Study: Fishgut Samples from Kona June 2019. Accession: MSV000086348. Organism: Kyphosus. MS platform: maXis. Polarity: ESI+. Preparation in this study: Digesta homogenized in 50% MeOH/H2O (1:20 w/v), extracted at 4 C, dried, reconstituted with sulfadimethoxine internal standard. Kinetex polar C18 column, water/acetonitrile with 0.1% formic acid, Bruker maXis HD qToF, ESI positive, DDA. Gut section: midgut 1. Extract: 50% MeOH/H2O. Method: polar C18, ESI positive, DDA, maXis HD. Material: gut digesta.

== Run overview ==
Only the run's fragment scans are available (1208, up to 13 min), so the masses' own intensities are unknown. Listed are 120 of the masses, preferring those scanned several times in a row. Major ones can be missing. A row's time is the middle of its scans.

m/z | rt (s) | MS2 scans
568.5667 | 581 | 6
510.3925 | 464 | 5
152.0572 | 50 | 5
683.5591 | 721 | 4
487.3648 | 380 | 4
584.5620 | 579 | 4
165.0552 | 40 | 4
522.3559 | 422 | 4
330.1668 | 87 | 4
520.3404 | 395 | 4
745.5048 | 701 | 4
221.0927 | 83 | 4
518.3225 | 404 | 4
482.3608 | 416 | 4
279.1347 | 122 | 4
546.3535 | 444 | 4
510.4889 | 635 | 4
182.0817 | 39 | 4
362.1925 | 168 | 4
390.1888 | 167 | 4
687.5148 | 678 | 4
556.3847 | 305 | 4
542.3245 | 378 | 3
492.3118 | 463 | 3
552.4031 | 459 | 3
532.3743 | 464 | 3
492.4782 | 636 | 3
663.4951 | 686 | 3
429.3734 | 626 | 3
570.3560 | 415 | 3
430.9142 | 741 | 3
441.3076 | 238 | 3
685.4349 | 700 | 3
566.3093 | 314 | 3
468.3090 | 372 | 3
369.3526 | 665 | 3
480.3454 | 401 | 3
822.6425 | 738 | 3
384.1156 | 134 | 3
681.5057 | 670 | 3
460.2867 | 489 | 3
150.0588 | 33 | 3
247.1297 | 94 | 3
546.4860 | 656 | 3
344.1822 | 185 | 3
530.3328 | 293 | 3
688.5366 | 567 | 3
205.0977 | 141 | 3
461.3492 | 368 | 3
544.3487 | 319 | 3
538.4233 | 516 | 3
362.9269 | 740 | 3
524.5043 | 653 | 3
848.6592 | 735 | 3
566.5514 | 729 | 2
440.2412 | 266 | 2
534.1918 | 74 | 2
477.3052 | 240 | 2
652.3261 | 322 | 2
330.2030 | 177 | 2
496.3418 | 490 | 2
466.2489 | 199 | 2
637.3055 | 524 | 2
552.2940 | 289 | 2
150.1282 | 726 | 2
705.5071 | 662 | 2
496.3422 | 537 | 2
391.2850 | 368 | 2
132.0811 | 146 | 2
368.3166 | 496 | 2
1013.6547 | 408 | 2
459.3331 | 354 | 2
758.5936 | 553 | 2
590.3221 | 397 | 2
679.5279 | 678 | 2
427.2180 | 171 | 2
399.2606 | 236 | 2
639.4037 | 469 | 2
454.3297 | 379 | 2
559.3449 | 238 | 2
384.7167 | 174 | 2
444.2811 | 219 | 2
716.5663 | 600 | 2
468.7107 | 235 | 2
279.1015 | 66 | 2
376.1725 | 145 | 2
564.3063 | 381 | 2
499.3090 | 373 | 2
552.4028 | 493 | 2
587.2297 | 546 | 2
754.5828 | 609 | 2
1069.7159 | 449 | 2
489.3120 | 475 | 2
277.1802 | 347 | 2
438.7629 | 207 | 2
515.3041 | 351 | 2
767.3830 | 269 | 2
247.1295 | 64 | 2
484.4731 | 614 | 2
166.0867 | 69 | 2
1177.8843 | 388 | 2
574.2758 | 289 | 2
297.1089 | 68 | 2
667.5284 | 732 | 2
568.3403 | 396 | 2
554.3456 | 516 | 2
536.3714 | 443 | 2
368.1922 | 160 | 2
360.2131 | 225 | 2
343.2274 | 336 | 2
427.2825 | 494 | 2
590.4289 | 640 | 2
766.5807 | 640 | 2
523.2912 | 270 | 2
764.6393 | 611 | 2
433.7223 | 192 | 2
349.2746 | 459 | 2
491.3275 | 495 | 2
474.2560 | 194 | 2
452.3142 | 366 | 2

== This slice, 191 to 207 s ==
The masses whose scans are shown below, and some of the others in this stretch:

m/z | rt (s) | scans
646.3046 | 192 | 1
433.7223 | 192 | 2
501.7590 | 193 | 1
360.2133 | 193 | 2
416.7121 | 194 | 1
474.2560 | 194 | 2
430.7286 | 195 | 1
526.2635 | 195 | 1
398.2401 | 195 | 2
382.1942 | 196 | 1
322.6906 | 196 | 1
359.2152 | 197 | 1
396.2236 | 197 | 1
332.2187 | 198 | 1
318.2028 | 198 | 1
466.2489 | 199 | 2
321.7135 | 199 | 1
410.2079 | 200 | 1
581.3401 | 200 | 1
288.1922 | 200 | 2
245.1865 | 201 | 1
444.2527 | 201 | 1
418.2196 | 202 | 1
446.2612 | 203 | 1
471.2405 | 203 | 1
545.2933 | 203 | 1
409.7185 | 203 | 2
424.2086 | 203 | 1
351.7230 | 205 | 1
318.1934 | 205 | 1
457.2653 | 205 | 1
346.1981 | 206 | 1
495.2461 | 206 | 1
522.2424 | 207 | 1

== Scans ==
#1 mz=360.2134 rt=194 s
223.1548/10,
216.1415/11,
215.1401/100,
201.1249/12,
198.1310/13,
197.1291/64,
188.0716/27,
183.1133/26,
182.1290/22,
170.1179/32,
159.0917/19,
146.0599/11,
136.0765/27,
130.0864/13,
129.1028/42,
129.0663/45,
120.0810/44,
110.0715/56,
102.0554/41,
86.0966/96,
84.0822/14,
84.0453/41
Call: [M+H]+ of C16H29N3O6; a weak lead is Glu-Val-Leu, CC(C)CC(NC(=O)C(NC(=O)C(N)CCC(=O)O)C(C)C)C(=O)O or something close to it.
Ranked candidates for C16H29N3O6 [M+H]+:
  Glu-Val-Leu, CC(C)CC(NC(=O)C(NC(=O)C(N)CCC(=O)O)C(C)C)C(=O)O: 0.11
  Glu-Leu-Val, CC(C)CC(NC(=O)C(N)CCC(=O)O)C(=O)NC(C(=O)O)C(C)C: 0.09
  Glu-Val-Ile, CCC(C)C(NC(=O)C(NC(=O)C(N)CCC(=O)O)C(C)C)C(=O)O: 0.04
  Glu-Ile-Val, CCC(C)C(NC(=O)C(N)CCC(=O)O)C(=O)NC(C(=O)O)C(C)C: 0.04
  something else: 0.72
Annotated peaks:
  84.0453 C4H6NO+
  86.0966 C5H12N+
  102.0554 C4H8NO2+
  110.0715 C5H8N3+
  120.0810 C8H10N+
  129.0663 C5H9N2O2+
  129.1028 C6H13N2O+
  130.0864 C6H12NO2+
  136.0765 C8H10NO+
  146.0599 C9H8NO+
  159.0917 C10H11N2+
  170.1179 C9H16NO2+ (loss of C7H14N2O4)
  182.1290 C9H16N3O+ (loss of C7H14O5)
  183.1133 C9H15N2O2+ (loss of C7H15NO4)
  188.0716 C11H10NO2+
  197.1291 C10H17N2O2+ (loss of C6H13NO4)
  215.1401 C10H19N2O3+ (loss of C6H11NO3)
  223.1548 C10H23O5+ (loss of C6H7N3O)

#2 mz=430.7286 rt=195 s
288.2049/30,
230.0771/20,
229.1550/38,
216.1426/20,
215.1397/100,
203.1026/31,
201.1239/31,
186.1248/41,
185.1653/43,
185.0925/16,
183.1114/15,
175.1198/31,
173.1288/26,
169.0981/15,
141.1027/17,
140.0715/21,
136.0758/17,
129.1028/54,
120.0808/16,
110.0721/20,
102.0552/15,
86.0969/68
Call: Low-mass fragments fit 173.1288 C8H17N2O2+, 169.0981 C8H13N2O2+, 141.1027 C7H13N2O+, 140.0715 C7H10NO2+, 136.0758 C8H10NO+, 129.1028 C6H13N2O+, 120.0808 C8H10N+, 102.0552 C4H8NO2+, 86.0969 C5H12N+. Possible markers: 136.0758 (tyrosine immonium), 120.0808 (phenylalanine immonium), 86.0969 (leucine or isoleucine immonium).

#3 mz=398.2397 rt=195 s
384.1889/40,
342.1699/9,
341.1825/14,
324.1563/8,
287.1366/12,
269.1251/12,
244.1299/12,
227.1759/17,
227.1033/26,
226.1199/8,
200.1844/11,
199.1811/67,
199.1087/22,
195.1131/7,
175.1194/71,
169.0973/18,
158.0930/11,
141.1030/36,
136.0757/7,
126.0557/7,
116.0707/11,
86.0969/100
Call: Low-mass fragments fit 169.0973 C8H13N2O2+, 158.0930 C6H12N3O2+, 141.1030 C7H13N2O+, 136.0757 C8H10NO+, 126.0557 C6H8NO2+, 116.0707 C5H10NO2+, 86.0969 C5H12N+. Possible markers: 86.0969 (leucine or isoleucine immonium).

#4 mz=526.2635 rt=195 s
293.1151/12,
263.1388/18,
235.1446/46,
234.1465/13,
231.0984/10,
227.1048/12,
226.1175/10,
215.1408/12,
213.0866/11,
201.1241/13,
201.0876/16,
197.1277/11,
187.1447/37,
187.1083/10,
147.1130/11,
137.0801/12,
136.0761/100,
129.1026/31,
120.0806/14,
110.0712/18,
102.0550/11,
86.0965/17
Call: Low-mass fragments fit 147.1130 C6H15N2O2+, 136.0761 C8H10NO+, 129.1026 C6H13N2O+, 120.0806 C8H10N+, 110.0712 C5H8N3+, 102.0550 C4H8NO2+, 86.0965 C5H12N+. Possible markers: 136.0761 (tyrosine immonium), 110.0712 (histidine immonium), 86.0965 (leucine or isoleucine immonium).

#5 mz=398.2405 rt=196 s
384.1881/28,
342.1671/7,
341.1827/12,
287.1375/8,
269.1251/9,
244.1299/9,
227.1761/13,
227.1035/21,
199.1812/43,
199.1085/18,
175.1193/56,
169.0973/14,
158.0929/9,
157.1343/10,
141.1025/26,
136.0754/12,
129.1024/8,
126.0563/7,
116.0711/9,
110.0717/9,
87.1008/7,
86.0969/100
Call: Low-mass fragments fit 169.0973 C8H13N2O2+, 158.0929 C6H12N3O2+, 157.1343 C8H17N2O+, 141.1025 C7H13N2O+, 129.1024 C6H13N2O+, 116.0711 C5H10NO2+, 110.0717 C5H8N3+, 86.0969 C5H12N+. Possible markers: 86.0969 (leucine or isoleucine immonium). Ranked ion formulas (unconfirmed): C18H32N5O5+ 0.25.

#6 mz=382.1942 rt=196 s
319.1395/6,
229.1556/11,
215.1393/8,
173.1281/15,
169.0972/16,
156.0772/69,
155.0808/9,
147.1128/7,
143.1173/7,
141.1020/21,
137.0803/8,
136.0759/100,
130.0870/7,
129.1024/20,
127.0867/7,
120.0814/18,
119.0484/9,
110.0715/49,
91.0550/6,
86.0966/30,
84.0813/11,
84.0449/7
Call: Elutes with scan 1, and together they fit one molecule, C16H29N3O6, as [M+H]+ there and [M+Na]+ here. So this ion is probably C16H29N3NaO6+.
Annotated peaks:
  84.0449 C4H6NO+
  84.0813 C5H10N+
  86.0966 C5H12N+
  91.0550 C7H7+
  110.0715 C5H8N3+
  120.0814 C8H10N+
  127.0867 C6H11N2O+
  129.1024 C6H13N2O+
  130.0870 C6H12NO2+
  136.0759 C8H10NO+
  141.1020 C7H13N2O+
  143.1173 C7H15N2O+
  147.1128 C6H15N2O2+
  156.0772 C6H10N3O2+
  169.0972 C8H13N2O2+
  173.1281 C8H17N2O2+
  215.1393 C10H19N2O3+ (loss of C6H10NNaO3)
  229.1556 C11H21N2O3+ (loss of C5H8NNaO3)

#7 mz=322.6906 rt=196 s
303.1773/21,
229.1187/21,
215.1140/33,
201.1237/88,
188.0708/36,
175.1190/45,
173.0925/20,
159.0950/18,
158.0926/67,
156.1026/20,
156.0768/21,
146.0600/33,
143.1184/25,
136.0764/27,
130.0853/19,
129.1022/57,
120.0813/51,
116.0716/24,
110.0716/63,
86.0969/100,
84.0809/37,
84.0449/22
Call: Low-mass fragments fit 120.0813 C8H10N+, 110.0716 C5H8N3+, 86.0969 C5H12N+, 84.0809 C5H10N+, 84.0449 C4H6NO+. Possible markers: 120.0813 (phenylalanine immonium), 110.0716 (histidine immonium), 86.0969 (leucine or isoleucine immonium).

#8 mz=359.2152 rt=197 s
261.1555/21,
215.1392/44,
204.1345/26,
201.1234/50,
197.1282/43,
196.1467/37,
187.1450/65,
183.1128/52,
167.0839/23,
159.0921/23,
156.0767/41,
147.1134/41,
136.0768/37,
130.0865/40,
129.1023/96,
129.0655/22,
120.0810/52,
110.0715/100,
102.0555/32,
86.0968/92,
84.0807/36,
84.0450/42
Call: Low-mass fragments fit 159.0921 C10H11N2+, 156.0767 C6H10N3O2+, 147.1134 C6H15N2O2+, 130.0865 C6H12NO2+, 129.1023 C6H13N2O+, 129.0655 C5H9N2O2+, 120.0810 C8H10N+, 110.0715 C5H8N3+, 102.0555 C4H8NO2+, 86.0968 C5H12N+, 84.0807 C5H10N+, 84.0450 C4H6NO+. Possible markers: 159.0921 (tryptophan immonium), 120.0810 (phenylalanine immonium), 110.0715 (histidine immonium).

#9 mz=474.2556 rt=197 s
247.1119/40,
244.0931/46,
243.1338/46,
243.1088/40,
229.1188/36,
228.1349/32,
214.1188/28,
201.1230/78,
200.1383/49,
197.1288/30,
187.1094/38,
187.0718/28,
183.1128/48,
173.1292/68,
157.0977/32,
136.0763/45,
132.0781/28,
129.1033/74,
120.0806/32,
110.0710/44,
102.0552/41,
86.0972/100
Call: Ion formula C20H36N5O8+; adduct and structure open. Class: Polypeptides. A better scan would help confirm this.
Annotated peaks:
  86.0972 C5H12N+
  102.0552 C4H8NO2+
  110.0710 C5H8N3+
  120.0806 C8H10N+
  129.1033 C6H13N2O+
  136.0763 C8H10NO+
  157.0977 C7H13N2O2+
  173.1292 C8H17N2O2+
  183.1128 C9H15N2O2+
  187.0718 C7H11N2O4+
  197.1288 C10H17N2O2+
  201.1230 C9H17N2O3+
  214.1188 C9H16N3O3+
  228.1349 C10H18N3O3+
  229.1188 C10H17N2O4+
  243.1338 C11H19N2O4+
  244.0931 C9H14N3O5+

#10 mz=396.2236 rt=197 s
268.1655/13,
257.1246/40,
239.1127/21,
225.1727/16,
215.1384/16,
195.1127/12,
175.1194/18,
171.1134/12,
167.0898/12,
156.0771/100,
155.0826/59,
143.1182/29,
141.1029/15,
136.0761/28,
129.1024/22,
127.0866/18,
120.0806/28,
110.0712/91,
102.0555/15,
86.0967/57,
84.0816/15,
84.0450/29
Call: Low-mass fragments fit 171.1134 C8H15N2O2+, 156.0771 C6H10N3O2+, 143.1182 C7H15N2O+, 141.1029 C7H13N2O+, 136.0761 C8H10NO+, 129.1024 C6H13N2O+, 127.0866 C6H11N2O+, 120.0806 C8H10N+, 110.0712 C5H8N3+, 102.0555 C4H8NO2+, 86.0967 C5H12N+, 84.0816 C5H10N+, 84.0450 C4H6NO+. Possible markers: 136.0761 (tyrosine immonium), 120.0806 (phenylalanine immonium), 110.0712 (histidine immonium).

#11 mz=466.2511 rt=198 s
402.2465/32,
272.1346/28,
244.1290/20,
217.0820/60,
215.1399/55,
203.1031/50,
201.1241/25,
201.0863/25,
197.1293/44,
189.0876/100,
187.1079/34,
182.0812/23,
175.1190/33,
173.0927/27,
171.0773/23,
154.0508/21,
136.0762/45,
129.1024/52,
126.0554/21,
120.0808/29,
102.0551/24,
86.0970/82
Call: Best ion formula, uncertain: C18H36N5O9+.
Annotated peaks:
  86.0970 C5H12N+
  102.0551 C4H8NO2+
  120.0808 C8H10N+
  126.0554 C6H8NO2+
  129.1024 C6H13N2O+
  136.0762 C8H10NO+
  154.0508 C7H8NO3+
  171.0773 C7H11N2O3+
  173.0927 C7H13N2O3+
  175.1190 C6H15N4O2+
  182.0812 C9H12NO3+
  187.1079 C8H15N2O3+
  189.0876 C7H13N2O4+
  197.1293 C10H17N2O2+
  201.0863 C6H11N5O3+•
  201.1241 C9H17N2O3+
  203.1031 C8H15N2O4+
  215.1399 C10H19N2O3+
  217.0820 C8H13N2O5+
  244.1290 C10H18N3O4+
  272.1346 C9H22NO8+ (loss of C9H14N4O)

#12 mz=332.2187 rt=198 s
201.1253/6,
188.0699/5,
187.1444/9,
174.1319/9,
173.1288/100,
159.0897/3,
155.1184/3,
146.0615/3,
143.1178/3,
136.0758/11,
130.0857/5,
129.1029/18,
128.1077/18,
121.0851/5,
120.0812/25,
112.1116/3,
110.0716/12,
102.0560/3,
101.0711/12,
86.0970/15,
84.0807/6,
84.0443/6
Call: Ion C15H30N3O5+, likely [M+H]+ of C15H29N3O5; structure open.
Ranked candidates for C15H29N3O5 [M+H]+:
  Thr-Val-Ile, CCC(C)C(NC(=O)C(NC(=O)C(N)C(C)O)C(C)C)C(=O)O: 0.19
  Thr-Val-Leu, CC(C)CC(NC(=O)C(NC(=O)C(N)C(C)O)C(C)C)C(=O)O: 0.17
  something else: 0.64
Annotated peaks:
  84.0443 C4H6NO+
  84.0807 C5H10N+
  86.0970 C5H12N+
  101.0711 C4H9N2O+
  110.0716 C5H8N3+
  120.0812 C8H10N+
  128.1077 C7H14NO+
  129.1029 C6H13N2O+
  130.0857 C6H12NO2+
  136.0758 C8H10NO+
  173.1288 C8H17N2O2+ (loss of C7H13NO3)
  187.1444 C9H19N2O2+ (loss of C6H11NO3)

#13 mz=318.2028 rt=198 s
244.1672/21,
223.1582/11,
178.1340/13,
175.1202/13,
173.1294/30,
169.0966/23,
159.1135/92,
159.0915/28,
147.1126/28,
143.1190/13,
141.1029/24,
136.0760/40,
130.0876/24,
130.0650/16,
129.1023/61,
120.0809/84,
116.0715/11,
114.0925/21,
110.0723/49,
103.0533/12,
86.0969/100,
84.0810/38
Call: Ion C14H28N3O5+, likely [M+H]+ of C14H27N3O5; structure open. A better scan would help confirm this.
Ranked candidates for C14H27N3O5 [M+H]+:
  Ser-Ile-Val, CCC(C)C(NC(=O)C(N)CO)C(=O)NC(C(=O)O)C(C)C: 0.06
  Ser-Leu-Val, CC(C)CC(NC(=O)C(N)CO)C(=O)NC(C(=O)O)C(C)C: 0.05
  Leu-Ser-Val, CC(C)CC(N)C(=O)NC(CO)C(=O)NC(C(=O)O)C(C)C: 0.03
  something else: 0.86
Annotated peaks:
  84.0810 C5H10N+
  86.0969 C5H12N+
  110.0723 C5H8N3+
  114.0925 C6H12NO+
  116.0715 C5H10NO2+
  120.0809 C8H10N+
  129.1023 C6H13N2O+ (loss of C8H15NO4)
  130.0650 C9H8N+
  136.0760 C8H10NO+
  141.1029 C7H13N2O+ (loss of C7H15NO4)
  143.1190 C7H15N2O+ (loss of C7H13NO4)
  147.1126 C6H15N2O2+ (loss of C8H13NO3)
  159.0915 C10H11N2+
  159.1135 C7H15N2O2+ (loss of C7H13NO3)
  169.0966 C8H13N2O2+ (loss of C6H15NO3)
  173.1294 C8H17N2O2+ (loss of C6H11NO3)

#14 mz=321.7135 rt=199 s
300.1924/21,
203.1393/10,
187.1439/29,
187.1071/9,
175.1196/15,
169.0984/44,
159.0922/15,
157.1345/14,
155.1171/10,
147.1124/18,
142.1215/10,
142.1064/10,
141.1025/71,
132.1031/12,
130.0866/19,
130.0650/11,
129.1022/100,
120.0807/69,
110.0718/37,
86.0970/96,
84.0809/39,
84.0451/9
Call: Low-mass fragments fit 120.0807 C8H10N+, 110.0718 C5H8N3+, 86.0970 C5H12N+, 84.0809 C5H10N+, 84.0451 C4H6NO+. Possible markers: 120.0807 (phenylalanine immonium), 110.0718 (histidine immonium), 86.0970 (leucine or isoleucine immonium).

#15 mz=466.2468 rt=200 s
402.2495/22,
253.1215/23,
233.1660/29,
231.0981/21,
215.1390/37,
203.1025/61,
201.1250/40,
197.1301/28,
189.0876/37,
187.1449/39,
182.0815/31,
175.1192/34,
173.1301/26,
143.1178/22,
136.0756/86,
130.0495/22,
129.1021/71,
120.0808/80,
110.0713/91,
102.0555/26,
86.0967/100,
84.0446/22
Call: Low-mass fragments fit 130.0495 C5H8NO3+, 120.0808 C8H10N+, 110.0713 C5H8N3+, 102.0555 C4H8NO2+, 86.0967 C5H12N+, 84.0446 C4H6NO+. Possible markers: 120.0808 (phenylalanine immonium), 110.0713 (histidine immonium), 86.0967 (leucine or isoleucine immonium).

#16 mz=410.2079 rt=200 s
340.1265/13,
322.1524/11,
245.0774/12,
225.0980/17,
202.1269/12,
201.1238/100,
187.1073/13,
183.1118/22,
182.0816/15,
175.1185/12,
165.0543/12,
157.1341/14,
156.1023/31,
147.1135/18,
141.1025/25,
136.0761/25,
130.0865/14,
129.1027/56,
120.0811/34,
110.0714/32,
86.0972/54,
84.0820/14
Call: Low-mass fragments fit 157.1341 C8H17N2O+, 156.1023 C8H14NO2+, 147.1135 C6H15N2O2+, 141.1025 C7H13N2O+, 136.0761 C8H10NO+, 130.0865 C6H12NO2+, 129.1027 C6H13N2O+, 120.0811 C8H10N+, 110.0714 C5H8N3+, 86.0972 C5H12N+. Possible markers: 136.0761 (tyrosine immonium), 120.0811 (phenylalanine immonium), 110.0714 (histidine immonium).

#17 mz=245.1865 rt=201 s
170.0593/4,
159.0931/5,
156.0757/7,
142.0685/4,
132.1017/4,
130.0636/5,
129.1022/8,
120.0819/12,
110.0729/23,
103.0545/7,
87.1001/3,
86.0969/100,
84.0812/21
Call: Likely H-Ile-Leu-OH, CCC(C)C(N)C(=O)NC(CC(C)C)C(=O)O or a close isomer (C12H24N2O3, [M+H]+). Class: Carboxylic acids and derivatives.
Annotated peaks:
  84.0812 C5H10N+ (loss of C7H15NO3)
  86.0969 C5H12N+ (loss of C7H13NO3)
  103.0545 C8H7+
  120.0819 C8H10N+
  129.1022 C6H13N2O+ (loss of C6H12O2)

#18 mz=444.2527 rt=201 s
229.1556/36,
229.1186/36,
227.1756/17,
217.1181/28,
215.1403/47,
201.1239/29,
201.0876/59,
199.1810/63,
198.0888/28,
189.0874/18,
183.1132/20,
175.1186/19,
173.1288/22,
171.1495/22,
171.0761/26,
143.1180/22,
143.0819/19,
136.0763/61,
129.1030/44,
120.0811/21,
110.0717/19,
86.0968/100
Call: Low-mass fragments fit 173.1288 C8H17N2O2+, 171.1495 C9H19N2O+, 171.0761 C7H11N2O3+, 143.1180 C7H15N2O+, 143.0819 C6H11N2O2+, 136.0763 C8H10NO+, 129.1030 C6H13N2O+, 120.0811 C8H10N+, 110.0717 C5H8N3+, 86.0968 C5H12N+. Possible markers: 136.0763 (tyrosine immonium), 120.0811 (phenylalanine immonium), 110.0717 (histidine immonium). Ranked ion formulas (unconfirmed): C21H38N3O5S+ 0.38.

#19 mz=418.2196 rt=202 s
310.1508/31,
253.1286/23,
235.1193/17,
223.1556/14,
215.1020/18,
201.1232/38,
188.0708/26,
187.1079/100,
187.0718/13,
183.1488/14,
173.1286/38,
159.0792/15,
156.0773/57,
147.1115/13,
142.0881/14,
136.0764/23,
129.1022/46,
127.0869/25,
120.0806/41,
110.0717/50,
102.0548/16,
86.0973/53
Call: Low-mass fragments fit 173.1286 C8H17N2O2+, 156.0773 C6H10N3O2+, 136.0764 C8H10NO+, 127.0869 C6H11N2O+, 120.0806 C8H10N+, 110.0717 C5H8N3+, 102.0548 C4H8NO2+. Possible markers: 136.0764 (tyrosine immonium), 120.0806 (phenylalanine immonium), 110.0717 (histidine immonium).

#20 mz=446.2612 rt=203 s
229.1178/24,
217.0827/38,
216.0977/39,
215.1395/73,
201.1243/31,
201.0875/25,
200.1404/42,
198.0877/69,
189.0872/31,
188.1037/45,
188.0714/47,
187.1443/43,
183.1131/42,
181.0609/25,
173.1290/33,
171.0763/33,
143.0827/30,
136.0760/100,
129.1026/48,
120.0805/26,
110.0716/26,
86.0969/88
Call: Low-mass fragments fit 173.1290 C8H17N2O2+, 171.0763 C7H11N2O3+, 136.0760 C8H10NO+, 129.1026 C6H13N2O+, 120.0805 C8H10N+, 110.0716 C5H8N3+, 86.0969 C5H12N+. Possible markers: 136.0760 (tyrosine immonium), 120.0805 (phenylalanine immonium), 110.0716 (histidine immonium). Ranked ion formulas (unconfirmed): C19H36N5O7+ 0.20.

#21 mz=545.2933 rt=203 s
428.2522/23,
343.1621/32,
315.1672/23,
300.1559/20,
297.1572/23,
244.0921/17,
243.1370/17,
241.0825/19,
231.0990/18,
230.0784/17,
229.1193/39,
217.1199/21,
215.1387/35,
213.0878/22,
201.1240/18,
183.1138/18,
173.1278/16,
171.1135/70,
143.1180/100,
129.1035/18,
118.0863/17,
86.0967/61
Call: Low-mass fragments fit 171.1135 C8H15N2O2+, 143.1180 C7H15N2O+, 118.0863 C5H12NO2+, 86.0967 C5H12N+. Possible markers: 86.0967 (leucine or isoleucine immonium).

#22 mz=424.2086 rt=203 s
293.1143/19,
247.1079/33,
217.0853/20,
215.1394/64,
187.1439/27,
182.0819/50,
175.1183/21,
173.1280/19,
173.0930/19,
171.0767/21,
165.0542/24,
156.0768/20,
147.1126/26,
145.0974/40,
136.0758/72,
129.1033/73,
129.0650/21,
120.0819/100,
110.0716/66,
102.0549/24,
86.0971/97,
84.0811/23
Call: Best ion formula, uncertain: C20H30N3O7+.
Ranked candidates for C20H29N3O7 [M+H]+:
  Ile-Glu-Tyr, CCC(C)C(N)C(=O)NC(CCC(=O)O)C(=O)NC(Cc1ccc(O)cc1)C(=O)O: 0.11
  Glu-Leu-Tyr, CC(C)CC(NC(=O)C(N)CCC(=O)O)C(=O)NC(Cc1ccc(O)cc1)C(=O)O: 0.06
  Glu-Ile-Tyr, CCC(C)C(NC(=O)C(N)CCC(=O)O)C(=O)NC(Cc1ccc(O)cc1)C(=O)O: 0.04
  Leu-Glu-Tyr, CC(C)CC(N)C(=O)NC(CCC(=O)O)C(=O)NC(Cc1ccc(O)cc1)C(=O)O: 0.04
  something else: 0.75
Annotated peaks:
  84.0811 C5H10N+
  86.0971 C5H12N+
  102.0549 C4H8NO2+
  110.0716 C5H8N3+
  120.0819 C8H10N+
  129.1033 C6H13N2O+
  136.0758 C8H10NO+
  145.0974 C6H13N2O2+
  147.1126 C6H15N2O2+
  156.0768 C6H10N3O2+
  165.0542 C9H9O3+
  171.0767 C7H11N2O3+
  173.0930 C7H13N2O3+
  173.1280 C8H17N2O2+
  182.0819 C9H12NO3+
  187.1439 C9H19N2O2+
  215.1394 C10H19N2O3+
  217.0853 C11H11N3O2+•
  247.1079 C13H15N2O3+ (loss of C7H15NO4)
  293.1143 C14H17N2O5+ (loss of C6H13NO2)

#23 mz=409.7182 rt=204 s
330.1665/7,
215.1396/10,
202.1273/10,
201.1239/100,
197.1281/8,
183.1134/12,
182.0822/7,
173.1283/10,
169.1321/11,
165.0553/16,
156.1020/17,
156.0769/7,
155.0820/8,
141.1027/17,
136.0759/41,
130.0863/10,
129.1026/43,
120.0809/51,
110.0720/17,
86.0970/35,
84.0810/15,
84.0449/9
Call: Low-mass fragments fit 156.1020 C8H14NO2+, 156.0769 C6H10N3O2+, 155.0820 C7H11N2O2+, 141.1027 C7H13N2O+, 136.0759 C8H10NO+, 130.0863 C6H12NO2+, 129.1026 C6H13N2O+, 120.0809 C8H10N+, 86.0970 C5H12N+, 84.0810 C5H10N+, 84.0449 C4H6NO+. Possible markers: 136.0759 (tyrosine immonium), 120.0809 (phenylalanine immonium), 84.0810 (lysine or pipecolate immonium).

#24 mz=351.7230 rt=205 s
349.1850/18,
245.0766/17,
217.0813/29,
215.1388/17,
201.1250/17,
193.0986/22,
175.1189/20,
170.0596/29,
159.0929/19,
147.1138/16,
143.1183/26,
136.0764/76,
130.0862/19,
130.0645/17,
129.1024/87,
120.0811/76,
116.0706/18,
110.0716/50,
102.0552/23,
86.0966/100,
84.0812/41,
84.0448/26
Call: Low-mass fragments fit 143.1183 C7H15N2O+, 136.0764 C8H10NO+, 129.1024 C6H13N2O+, 120.0811 C8H10N+, 116.0706 C5H10NO2+, 110.0716 C5H8N3+, 102.0552 C4H8NO2+, 86.0966 C5H12N+, 84.0812 C5H10N+, 84.0448 C4H6NO+. Possible markers: 136.0764 (tyrosine immonium), 120.0811 (phenylalanine immonium), 110.0716 (histidine immonium).

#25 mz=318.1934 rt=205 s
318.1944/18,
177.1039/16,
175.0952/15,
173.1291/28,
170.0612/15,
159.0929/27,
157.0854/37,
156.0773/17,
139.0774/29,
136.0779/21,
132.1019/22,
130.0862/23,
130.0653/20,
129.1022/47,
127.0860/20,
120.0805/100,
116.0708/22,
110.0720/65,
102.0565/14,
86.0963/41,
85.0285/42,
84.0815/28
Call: Low-mass fragments fit 173.1291 C8H17N2O2+, 156.0773 C6H10N3O2+, 132.1019 C6H14NO2+, 130.0653 C9H8N+, 120.0805 C8H10N+, 116.0708 C5H10NO2+, 86.0963 C5H12N+, 85.0285 C4H5O2+, 84.0815 C5H10N+. Possible markers: 130.0653 (indole methylene), 120.0805 (phenylalanine immonium), 86.0963 (leucine or isoleucine immonium).

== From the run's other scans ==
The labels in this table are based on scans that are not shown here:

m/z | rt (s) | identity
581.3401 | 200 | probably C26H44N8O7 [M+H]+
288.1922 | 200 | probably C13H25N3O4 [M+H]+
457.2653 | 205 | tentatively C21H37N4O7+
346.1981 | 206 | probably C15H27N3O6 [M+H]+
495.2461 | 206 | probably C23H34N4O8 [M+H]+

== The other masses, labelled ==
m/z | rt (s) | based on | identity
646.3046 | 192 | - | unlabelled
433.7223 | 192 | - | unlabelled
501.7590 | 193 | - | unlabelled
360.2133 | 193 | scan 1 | tentatively Glu-Val-Leu or an isomer, C16H29N3O6 [M+H]+
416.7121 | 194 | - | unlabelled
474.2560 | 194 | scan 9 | probably C20H36N5O8+
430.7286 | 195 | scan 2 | unlabelled
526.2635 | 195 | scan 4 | unlabelled
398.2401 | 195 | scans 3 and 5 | unlabelled
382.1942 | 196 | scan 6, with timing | probably [M+Na]+ of the molecule that gives 360.2133 (tentatively Glu-Val-Leu or an isomer)
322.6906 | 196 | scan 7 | unlabelled
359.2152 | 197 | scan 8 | unlabelled
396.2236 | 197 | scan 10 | unlabelled
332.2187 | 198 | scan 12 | probably C15H29N3O5 [M+H]+
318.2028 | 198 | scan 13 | probably C14H27N3O5 [M+H]+
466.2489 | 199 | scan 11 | tentatively C18H36N5O9+
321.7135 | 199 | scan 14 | unlabelled
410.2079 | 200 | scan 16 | unlabelled
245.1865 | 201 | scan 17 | likely H-Ile-Leu-OH or an isomer, C12H24N2O3 [M+H]+
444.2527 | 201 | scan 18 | unlabelled
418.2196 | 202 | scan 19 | unlabelled
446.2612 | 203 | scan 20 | unlabelled
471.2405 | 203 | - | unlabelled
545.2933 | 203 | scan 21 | unlabelled
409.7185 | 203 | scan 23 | unlabelled
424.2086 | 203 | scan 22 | tentatively C20H30N3O7+
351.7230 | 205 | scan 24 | unlabelled
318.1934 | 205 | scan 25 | unlabelled
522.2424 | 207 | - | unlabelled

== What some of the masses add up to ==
- At 193 s, 2 masses probably come from one molecule, tentatively Glu-Val-Leu or an isomer (C16H29N3O6): 360.2133 [M+H]+ and 382.1942 [M+Na]+.